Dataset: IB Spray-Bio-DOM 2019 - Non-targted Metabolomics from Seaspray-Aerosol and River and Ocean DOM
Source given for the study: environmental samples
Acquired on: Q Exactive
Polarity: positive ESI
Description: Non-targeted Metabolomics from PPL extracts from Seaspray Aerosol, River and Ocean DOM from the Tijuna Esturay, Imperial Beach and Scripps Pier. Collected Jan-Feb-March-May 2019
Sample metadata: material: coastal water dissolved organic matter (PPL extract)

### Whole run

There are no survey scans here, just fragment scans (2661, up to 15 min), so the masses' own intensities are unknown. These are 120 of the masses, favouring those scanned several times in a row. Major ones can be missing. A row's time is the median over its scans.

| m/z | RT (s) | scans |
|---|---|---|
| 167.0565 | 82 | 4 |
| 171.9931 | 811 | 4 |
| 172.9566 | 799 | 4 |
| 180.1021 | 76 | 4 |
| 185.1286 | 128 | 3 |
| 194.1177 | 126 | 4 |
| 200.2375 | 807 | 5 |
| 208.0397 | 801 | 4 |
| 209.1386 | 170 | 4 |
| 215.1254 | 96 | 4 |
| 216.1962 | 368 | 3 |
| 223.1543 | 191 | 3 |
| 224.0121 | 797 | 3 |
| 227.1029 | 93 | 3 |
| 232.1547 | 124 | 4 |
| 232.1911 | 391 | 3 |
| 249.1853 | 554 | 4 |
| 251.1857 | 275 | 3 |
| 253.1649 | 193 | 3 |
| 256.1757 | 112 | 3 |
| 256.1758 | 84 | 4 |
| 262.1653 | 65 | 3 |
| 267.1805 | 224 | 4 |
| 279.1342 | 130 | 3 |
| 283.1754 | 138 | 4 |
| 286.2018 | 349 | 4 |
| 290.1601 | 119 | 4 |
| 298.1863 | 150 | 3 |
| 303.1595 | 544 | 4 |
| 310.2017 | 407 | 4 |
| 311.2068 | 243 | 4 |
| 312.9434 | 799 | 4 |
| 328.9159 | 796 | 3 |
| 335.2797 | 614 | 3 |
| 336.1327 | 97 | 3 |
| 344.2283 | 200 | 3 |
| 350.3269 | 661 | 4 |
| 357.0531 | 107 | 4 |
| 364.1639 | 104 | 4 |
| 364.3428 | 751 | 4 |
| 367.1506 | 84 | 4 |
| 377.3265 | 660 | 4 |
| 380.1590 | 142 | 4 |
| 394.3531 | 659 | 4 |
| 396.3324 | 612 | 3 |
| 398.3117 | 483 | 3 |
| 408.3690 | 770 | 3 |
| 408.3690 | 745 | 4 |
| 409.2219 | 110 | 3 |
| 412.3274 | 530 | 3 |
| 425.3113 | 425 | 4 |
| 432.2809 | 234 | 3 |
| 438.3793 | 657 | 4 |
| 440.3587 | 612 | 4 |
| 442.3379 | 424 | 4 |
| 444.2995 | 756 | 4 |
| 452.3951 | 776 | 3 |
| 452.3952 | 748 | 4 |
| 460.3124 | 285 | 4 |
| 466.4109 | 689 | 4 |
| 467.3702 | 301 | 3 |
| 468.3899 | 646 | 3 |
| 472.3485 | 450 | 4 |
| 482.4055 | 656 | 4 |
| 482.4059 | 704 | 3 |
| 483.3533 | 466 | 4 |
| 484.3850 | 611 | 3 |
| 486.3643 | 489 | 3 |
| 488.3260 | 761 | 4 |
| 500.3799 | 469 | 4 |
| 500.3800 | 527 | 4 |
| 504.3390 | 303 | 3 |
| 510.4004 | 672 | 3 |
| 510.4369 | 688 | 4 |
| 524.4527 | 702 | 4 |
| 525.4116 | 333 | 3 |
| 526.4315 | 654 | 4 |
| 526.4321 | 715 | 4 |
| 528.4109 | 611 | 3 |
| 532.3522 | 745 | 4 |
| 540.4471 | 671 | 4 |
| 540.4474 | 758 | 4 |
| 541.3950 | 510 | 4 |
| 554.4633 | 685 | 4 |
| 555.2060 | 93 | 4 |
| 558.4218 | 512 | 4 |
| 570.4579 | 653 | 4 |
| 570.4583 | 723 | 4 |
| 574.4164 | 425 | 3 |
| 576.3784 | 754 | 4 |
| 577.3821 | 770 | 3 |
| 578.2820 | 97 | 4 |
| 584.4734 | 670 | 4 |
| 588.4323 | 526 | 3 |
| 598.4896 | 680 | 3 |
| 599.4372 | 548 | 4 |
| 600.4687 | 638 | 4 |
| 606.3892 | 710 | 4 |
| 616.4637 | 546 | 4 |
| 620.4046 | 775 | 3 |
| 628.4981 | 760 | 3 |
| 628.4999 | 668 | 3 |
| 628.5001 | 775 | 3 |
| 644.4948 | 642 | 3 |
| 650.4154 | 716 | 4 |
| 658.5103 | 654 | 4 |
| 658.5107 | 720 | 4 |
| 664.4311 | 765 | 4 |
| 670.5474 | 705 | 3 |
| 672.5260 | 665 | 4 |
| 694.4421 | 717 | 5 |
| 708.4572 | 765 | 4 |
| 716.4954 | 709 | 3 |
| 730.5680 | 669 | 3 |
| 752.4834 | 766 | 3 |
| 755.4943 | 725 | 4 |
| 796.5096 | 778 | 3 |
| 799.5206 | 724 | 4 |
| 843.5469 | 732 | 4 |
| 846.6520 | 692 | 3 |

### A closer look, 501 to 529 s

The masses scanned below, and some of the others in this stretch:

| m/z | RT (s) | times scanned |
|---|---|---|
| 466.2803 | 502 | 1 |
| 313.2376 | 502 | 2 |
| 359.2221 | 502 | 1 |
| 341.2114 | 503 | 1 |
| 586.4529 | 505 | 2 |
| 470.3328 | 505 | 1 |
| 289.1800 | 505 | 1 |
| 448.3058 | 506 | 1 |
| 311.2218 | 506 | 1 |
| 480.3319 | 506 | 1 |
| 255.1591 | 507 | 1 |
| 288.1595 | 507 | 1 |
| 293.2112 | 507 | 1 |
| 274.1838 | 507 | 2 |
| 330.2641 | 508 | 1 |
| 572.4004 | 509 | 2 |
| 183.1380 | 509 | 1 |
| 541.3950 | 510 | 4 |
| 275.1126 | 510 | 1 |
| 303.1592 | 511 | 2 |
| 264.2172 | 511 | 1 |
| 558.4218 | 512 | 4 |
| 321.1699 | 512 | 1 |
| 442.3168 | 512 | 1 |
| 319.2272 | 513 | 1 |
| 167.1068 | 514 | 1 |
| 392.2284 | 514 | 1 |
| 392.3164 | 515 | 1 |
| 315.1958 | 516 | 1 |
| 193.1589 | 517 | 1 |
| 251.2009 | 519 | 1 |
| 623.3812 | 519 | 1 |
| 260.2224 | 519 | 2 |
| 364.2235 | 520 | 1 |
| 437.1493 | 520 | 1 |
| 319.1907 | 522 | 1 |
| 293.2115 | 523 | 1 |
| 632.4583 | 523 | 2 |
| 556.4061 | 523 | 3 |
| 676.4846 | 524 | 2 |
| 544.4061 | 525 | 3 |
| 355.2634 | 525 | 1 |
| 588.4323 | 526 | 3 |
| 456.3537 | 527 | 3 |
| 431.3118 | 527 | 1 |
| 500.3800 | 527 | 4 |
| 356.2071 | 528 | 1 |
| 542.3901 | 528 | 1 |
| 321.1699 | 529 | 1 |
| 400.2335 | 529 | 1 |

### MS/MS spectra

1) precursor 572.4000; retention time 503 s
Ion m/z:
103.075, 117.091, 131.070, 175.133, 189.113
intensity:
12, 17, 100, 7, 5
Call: Fragments: 189.113 C9H17O4+, 175.133 C9H19O3+, 131.070 C6H11O3+, 117.091 C6H13O2+, 103.075 C5H11O2+. Likely formula C27H54O11 ([M+NH4]+, ion C27H58NO11+). Confidence 0.99. Class: Organooxygen compounds.
Ranked candidates for C27H54O11 [M+NH4]+:
  21% CC(O)COC(C)COC(C)COC(C)COC(C)COC(C)COC(C)COC(C)COC(C)C(=O)O (in silico)
  6% CC(O)COC(C)COC(C)COC(C)C(=O)OC(C)COC(C)COC(C)COC(C)COC(C)CO
  4% CC(O)COC(C)COC(C)COC(C)COC(C)COC(C)COC(C)COC(C)COCCC(=O)O
  69% other

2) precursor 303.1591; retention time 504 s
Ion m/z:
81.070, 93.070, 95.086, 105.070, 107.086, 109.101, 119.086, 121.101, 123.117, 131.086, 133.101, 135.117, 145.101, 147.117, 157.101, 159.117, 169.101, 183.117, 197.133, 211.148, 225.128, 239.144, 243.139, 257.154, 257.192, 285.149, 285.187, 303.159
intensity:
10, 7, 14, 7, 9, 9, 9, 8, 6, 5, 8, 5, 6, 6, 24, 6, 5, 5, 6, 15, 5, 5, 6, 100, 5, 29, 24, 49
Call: Assigned ions: 285.149 C18H21O3+, 257.154 C17H21O2+, 157.101 C12H13+. Ion formula C18H23O4+; adduct and structure open. Confidence 0.98.

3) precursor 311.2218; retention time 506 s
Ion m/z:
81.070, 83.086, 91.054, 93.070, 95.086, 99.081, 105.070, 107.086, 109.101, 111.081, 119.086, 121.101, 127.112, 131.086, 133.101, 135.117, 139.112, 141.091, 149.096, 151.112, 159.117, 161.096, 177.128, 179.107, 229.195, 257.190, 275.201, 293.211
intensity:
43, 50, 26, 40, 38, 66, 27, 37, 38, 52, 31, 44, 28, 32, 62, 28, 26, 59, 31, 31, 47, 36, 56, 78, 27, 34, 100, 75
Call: Assigned product ions: 275.201 C18H27O2+, 179.107 C11H15O2+. Ion formula C18H31O4+; adduct and structure open. Confidence 1.00.

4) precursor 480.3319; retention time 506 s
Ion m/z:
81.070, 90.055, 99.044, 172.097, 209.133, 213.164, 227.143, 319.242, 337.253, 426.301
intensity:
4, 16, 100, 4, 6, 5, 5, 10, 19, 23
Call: Precursor loses 3 H2O to 426.301. Assigned ions: 426.301 C27H40NO3+, 99.044 C5H7O2+. Likely Ala-CA, CC(NC(=O)CCC(C)C1CCC2C3C(O)CC4CC(O)CCC4(C)C3CC(O)C12C)C(=O)O or a close isomer (C27H45NO6, [M+H]+). Confidence 0.88. Class: Steroids and steroid derivatives.
Ranked candidates for C27H45NO6 [M+H]+:
  17% Ala-CA, CC(NC(=O)CCC(C)C1CCC2C3C(O)CC4CC(O)CCC4(C)C3CC(O)C12C)C(=O)O
  3% CC(CCC(=O)NCCC(=O)O)C1CCC2C3C(O)CC4CC(O)CCC4(C)C3CC(O)C12C
  80% other

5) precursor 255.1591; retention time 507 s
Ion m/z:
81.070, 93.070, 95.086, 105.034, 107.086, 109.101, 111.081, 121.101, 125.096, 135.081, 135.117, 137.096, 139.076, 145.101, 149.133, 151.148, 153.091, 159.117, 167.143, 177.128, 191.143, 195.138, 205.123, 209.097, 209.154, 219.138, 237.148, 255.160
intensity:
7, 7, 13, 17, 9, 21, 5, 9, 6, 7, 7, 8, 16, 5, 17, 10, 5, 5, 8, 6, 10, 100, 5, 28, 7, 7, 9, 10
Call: Assigned product ions: 195.138 C12H19O2+, 109.101 C8H13+. Ion formula C14H23O4+; adduct and structure open. Confidence 0.99.

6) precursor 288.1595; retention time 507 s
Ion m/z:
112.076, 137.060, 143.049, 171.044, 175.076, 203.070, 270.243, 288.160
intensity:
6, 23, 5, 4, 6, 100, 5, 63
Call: Peaks explained: 203.070 C12H11O3+, 175.076 C11H11O2+, 137.060 C8H9O2+, 112.076 C6H10NO+. Ion formula C17H22NO3+; adduct and structure open. Confidence 1.00. Class: Phenols.

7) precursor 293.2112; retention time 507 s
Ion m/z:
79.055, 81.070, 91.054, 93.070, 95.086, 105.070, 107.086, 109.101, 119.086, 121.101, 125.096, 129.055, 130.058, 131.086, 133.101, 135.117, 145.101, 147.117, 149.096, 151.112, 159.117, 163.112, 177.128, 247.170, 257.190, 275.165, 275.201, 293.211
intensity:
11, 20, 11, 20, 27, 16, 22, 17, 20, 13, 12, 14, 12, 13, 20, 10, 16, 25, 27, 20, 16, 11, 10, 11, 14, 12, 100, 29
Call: Fragment formulas: 275.201 C18H27O2+, 149.096 C10H13O+, 147.117 C11H15+, 107.086 C8H11+, 95.086 C7H11+, 81.070 C6H9+. Ion formula C18H29O3+; adduct and structure open. Confidence 1.00. Class: Fatty Acyls.

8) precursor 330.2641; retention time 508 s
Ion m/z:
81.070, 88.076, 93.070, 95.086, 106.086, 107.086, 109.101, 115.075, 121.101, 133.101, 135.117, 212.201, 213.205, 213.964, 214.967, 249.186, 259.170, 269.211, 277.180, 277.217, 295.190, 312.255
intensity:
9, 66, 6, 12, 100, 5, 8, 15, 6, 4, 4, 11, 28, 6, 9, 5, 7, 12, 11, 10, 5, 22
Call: Fragment formulas: 106.086 C4H12NO2+, 88.076 C4H10NO+. Ion formula C18H36NO4+; adduct and structure open. Confidence 1.00.

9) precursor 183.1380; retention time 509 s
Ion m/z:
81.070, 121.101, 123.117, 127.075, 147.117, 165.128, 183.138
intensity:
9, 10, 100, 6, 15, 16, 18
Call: Peaks explained: 165.128 C11H17O+, 147.117 C11H15+, 123.117 C9H15+. Likely formula C11H18O2 ([M+H]+, ion C11H19O2+). Confidence 0.81.
Ranked candidates for C11H18O2 [M+H]+:
  9% CC1(C)CCCC2(C)OC(=O)CC12
  7% 6-(3-hexenyl)tetrahydro-2H-pyran-2-one, CCC=CCCC1CCCC(=O)O1
  84% other

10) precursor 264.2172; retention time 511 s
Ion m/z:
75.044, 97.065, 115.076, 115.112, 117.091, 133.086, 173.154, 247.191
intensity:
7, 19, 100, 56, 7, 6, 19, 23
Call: Fragment formulas: 247.191 C13H27O4+, 173.154 C10H21O2+, 115.112 C7H15O+, 115.076 C6H11O2+, 97.065 C6H9O+, 75.044 C3H7O2+. Likely formula C13H26O4 ([M+NH4]+, ion C13H30NO4+). Confidence 0.98.

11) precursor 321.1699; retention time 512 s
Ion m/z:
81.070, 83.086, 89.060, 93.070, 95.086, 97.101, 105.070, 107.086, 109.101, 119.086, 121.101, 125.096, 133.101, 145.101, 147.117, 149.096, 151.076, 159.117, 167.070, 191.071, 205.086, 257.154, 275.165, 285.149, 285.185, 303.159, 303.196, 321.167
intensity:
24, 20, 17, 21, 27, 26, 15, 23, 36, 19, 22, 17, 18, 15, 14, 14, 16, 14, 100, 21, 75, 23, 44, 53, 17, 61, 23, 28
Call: Fragments: 303.159 C18H23O4+, 285.149 C18H21O3+, 205.086 C12H13O3+, 167.070 C9H11O3+. Ion formula C18H25O5+; adduct and structure open. Confidence 0.93.

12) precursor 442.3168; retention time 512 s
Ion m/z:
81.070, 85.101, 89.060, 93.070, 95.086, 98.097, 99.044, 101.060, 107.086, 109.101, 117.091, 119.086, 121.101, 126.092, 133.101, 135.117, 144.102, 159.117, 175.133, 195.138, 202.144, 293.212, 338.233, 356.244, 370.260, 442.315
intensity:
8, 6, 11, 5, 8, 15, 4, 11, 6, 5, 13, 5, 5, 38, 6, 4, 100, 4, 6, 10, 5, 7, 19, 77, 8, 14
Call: Assigned ions: 356.244 C19H34NO5+, 144.102 C7H14NO2+. Tentative composition C24H44NO6+. Confidence 0.86.

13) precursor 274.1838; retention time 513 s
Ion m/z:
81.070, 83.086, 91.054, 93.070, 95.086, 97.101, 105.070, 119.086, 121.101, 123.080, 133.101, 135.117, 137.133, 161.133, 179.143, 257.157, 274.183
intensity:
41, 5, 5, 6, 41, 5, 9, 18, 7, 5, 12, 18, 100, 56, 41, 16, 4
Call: Fragment formulas: 179.143 C12H19O+, 161.133 C12H17+, 137.133 C10H17+. Ion formula C14H28NO2S+; adduct and structure open. Confidence 0.96.

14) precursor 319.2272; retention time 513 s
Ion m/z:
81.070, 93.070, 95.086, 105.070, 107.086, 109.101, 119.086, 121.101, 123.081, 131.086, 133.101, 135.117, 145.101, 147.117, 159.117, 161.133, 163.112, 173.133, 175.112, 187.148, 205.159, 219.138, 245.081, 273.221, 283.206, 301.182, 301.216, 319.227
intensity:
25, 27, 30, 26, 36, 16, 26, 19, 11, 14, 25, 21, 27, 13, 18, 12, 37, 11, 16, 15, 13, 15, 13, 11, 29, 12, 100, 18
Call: Fragments: 301.216 C20H29O2+, 283.206 C20H27O+, 163.112 C11H15O+, 145.101 C11H13+, 107.086 C8H11+, 95.086 C7H11+. Ion formula C20H31O3+; adduct and structure open. Confidence 1.00.

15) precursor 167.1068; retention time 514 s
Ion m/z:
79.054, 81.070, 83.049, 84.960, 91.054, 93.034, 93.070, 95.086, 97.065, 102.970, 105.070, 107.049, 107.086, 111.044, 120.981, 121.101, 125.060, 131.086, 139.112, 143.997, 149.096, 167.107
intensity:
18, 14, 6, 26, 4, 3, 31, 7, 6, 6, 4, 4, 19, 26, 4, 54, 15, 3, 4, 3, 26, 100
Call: Assigned product ions: 149.096 C10H13O+, 121.101 C9H13+, 111.044 C6H7O2+, 93.070 C7H9+. Likely formula C10H14O2 ([M+H]+, ion C10H15O2+). Confidence 0.77.

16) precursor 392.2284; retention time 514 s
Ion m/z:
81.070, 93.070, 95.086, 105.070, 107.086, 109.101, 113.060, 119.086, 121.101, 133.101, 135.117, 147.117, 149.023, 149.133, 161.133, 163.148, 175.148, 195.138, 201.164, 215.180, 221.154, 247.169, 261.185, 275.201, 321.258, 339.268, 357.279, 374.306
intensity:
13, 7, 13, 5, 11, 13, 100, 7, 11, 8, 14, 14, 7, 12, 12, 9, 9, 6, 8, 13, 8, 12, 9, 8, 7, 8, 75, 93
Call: Tentatively C=C(C)C(=O)OCCOCCOCCOCCOCCOC(=O)C(=C)C (C18H30O8, [M+NH4]+). This scan alone may not settle the call. Confidence 0.66.
Ranked candidates for C18H30O8 [M+NH4]+:
  66% C=C(C)C(=O)OCCOCCOCCOCCOCCOC(=O)C(=C)C
  34% other

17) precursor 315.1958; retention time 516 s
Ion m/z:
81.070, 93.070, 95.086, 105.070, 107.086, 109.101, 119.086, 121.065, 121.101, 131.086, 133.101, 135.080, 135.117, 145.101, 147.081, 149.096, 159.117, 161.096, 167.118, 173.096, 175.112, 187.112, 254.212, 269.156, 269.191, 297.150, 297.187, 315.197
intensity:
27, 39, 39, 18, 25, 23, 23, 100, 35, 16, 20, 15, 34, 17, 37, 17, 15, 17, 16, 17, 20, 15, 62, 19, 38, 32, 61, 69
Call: Peaks explained: 121.065 C8H9O+, 95.086 C7H11+. Ion formula C20H27O3+; adduct and structure open. Confidence 0.99.

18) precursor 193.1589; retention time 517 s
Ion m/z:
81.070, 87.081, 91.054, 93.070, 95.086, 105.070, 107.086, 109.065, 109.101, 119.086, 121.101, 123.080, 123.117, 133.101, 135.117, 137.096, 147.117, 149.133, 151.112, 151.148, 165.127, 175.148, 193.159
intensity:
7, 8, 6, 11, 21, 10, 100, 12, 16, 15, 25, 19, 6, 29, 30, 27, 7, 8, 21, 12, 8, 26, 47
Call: Peaks explained: 175.148 C13H19+, 151.112 C10H15O+, 137.096 C9H13O+, 135.117 C10H15+, 121.101 C9H13+, 107.086 C8H11+. Ion formula C13H21O+; adduct and structure open. Confidence 1.00.

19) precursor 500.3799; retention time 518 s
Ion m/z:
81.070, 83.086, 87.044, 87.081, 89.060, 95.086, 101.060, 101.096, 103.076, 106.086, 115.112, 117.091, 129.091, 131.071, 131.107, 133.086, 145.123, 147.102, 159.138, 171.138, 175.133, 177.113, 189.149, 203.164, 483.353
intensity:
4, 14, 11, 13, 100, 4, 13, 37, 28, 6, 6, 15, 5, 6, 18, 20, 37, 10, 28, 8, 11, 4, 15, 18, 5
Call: Fragment formulas: 145.123 C8H17O2+, 103.076 C5H11O2+, 101.096 C6H13O+, 89.060 C4H9O2+. Likely formula C24H50O9 ([M+NH4]+, ion C24H54NO9+). Confidence 0.94. Class: Organooxygen compounds.

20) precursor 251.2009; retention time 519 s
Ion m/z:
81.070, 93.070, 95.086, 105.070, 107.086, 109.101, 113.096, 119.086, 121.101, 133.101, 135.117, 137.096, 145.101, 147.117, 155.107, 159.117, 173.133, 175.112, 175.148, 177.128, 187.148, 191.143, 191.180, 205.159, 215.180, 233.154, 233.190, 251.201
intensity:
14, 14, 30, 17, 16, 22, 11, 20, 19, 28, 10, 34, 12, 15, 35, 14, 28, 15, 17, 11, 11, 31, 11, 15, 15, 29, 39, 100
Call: Fragment formulas: 233.190 C16H25O+, 191.143 C13H19O+, 173.133 C13H17+, 155.107 C9H15O2+, 137.096 C9H13O+, 95.086 C7H11+. Ion formula C16H27O2+; adduct and structure open. Confidence 1.00.

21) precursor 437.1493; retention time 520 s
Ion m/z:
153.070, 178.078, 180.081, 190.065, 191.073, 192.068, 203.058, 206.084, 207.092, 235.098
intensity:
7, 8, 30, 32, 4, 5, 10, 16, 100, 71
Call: Assigned ions: 235.098 C14H11N4+, 207.092 C14H11N2+, 203.058 C8H12ClN2O2+, 190.065 C14H8N+, 180.081 C13H10N+, 153.070 C12H9+. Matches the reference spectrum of Losartan carboxylic acid. Formula C22H21ClN6O2, ion [M+H]+, structure CCCCc1nc(Cl)c(C(=O)O)n1Cc1ccc(-c2ccccc2-c2nn[nH]n2)cc1.

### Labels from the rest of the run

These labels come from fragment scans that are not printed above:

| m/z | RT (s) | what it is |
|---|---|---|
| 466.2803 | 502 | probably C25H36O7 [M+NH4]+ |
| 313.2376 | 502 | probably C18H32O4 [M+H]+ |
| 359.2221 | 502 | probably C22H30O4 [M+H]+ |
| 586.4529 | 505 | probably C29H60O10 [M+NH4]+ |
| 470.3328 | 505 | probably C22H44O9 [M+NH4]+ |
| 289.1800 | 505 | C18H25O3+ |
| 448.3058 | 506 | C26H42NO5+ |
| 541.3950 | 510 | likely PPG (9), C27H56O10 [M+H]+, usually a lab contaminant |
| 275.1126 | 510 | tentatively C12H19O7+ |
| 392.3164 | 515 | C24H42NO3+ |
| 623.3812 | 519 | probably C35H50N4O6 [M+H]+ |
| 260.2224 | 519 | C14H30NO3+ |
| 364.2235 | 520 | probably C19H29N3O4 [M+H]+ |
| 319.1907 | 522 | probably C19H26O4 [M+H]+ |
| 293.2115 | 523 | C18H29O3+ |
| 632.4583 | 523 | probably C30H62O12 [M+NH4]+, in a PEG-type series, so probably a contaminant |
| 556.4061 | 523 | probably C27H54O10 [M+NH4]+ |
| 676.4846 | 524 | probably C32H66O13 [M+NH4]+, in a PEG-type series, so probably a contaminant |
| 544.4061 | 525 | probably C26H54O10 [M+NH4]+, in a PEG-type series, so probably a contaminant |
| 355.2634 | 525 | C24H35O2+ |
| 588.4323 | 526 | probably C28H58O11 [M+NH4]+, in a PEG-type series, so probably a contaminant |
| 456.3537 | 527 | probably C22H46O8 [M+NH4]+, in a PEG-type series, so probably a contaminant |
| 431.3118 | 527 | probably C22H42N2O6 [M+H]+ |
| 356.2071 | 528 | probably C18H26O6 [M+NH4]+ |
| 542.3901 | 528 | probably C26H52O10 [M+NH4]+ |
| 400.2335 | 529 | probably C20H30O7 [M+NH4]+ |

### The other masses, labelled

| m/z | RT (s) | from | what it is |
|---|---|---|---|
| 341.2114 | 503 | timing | probably [M+H-H2O]+ of the molecule that gives 359.2221 (C22H30O4) |
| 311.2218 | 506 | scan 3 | C18H31O4+ |
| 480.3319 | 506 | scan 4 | likely Ala-CA or an isomer, C27H45NO6 [M+H]+ |
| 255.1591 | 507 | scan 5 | C14H23O4+ |
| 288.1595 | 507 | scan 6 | C17H22NO3+ |
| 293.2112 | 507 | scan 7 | C18H29O3+ |
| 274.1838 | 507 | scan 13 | C14H28NO2S+ |
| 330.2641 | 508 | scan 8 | C18H36NO4+ |
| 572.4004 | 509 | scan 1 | probably C27H54O11 [M+NH4]+ |
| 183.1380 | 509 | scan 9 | probably C11H18O2 [M+H]+ |
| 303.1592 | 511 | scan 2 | C18H23O4+ |
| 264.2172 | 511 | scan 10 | probably C13H26O4 [M+NH4]+ |
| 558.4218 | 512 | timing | probably [M+NH4]+ of the molecule that gives 541.3950 (likely PPG (9)), usually a lab contaminant |
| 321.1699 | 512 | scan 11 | C18H25O5+ |
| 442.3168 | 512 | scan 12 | tentatively C24H44NO6+ |
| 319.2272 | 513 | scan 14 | C20H31O3+ |
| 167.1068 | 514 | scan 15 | probably C10H14O2 [M+H]+ |
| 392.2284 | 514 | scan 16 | tentatively C=C(C)C(=O)OCCOCCOCCOCCOCCOC(=O)C(=C)C, C18H30O8 [M+NH4]+, usually a lab contaminant |
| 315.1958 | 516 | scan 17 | C20H27O3+ |
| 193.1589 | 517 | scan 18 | C13H21O+ |
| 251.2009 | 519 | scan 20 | C16H27O2+ |
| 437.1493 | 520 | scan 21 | putatively Losartan carboxylic acid, C22H21ClN6O2 [M+H]+ |
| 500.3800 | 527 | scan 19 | probably C24H50O9 [M+NH4]+, in a PEG-type series, so probably a contaminant |
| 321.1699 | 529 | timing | probably [M+H-H2O]+ of the molecule that gives 356.2071 (C18H26O6) |

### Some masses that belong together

- At 502 s, 2 masses probably come from one molecule, C22H30O4: 359.2221 [M+H]+ and 341.2114 [M+H-H2O]+.
- At 510 s, 2 masses probably come from one molecule, likely PPG (9) (C27H56O10), usually a lab contaminant: 541.3950 [M+H]+ and 558.4218 [M+NH4]+.
- At 528 s, 2 masses probably come from one molecule, C18H26O6: 356.2071 [M+NH4]+ and 321.1699 [M+H-H2O]+.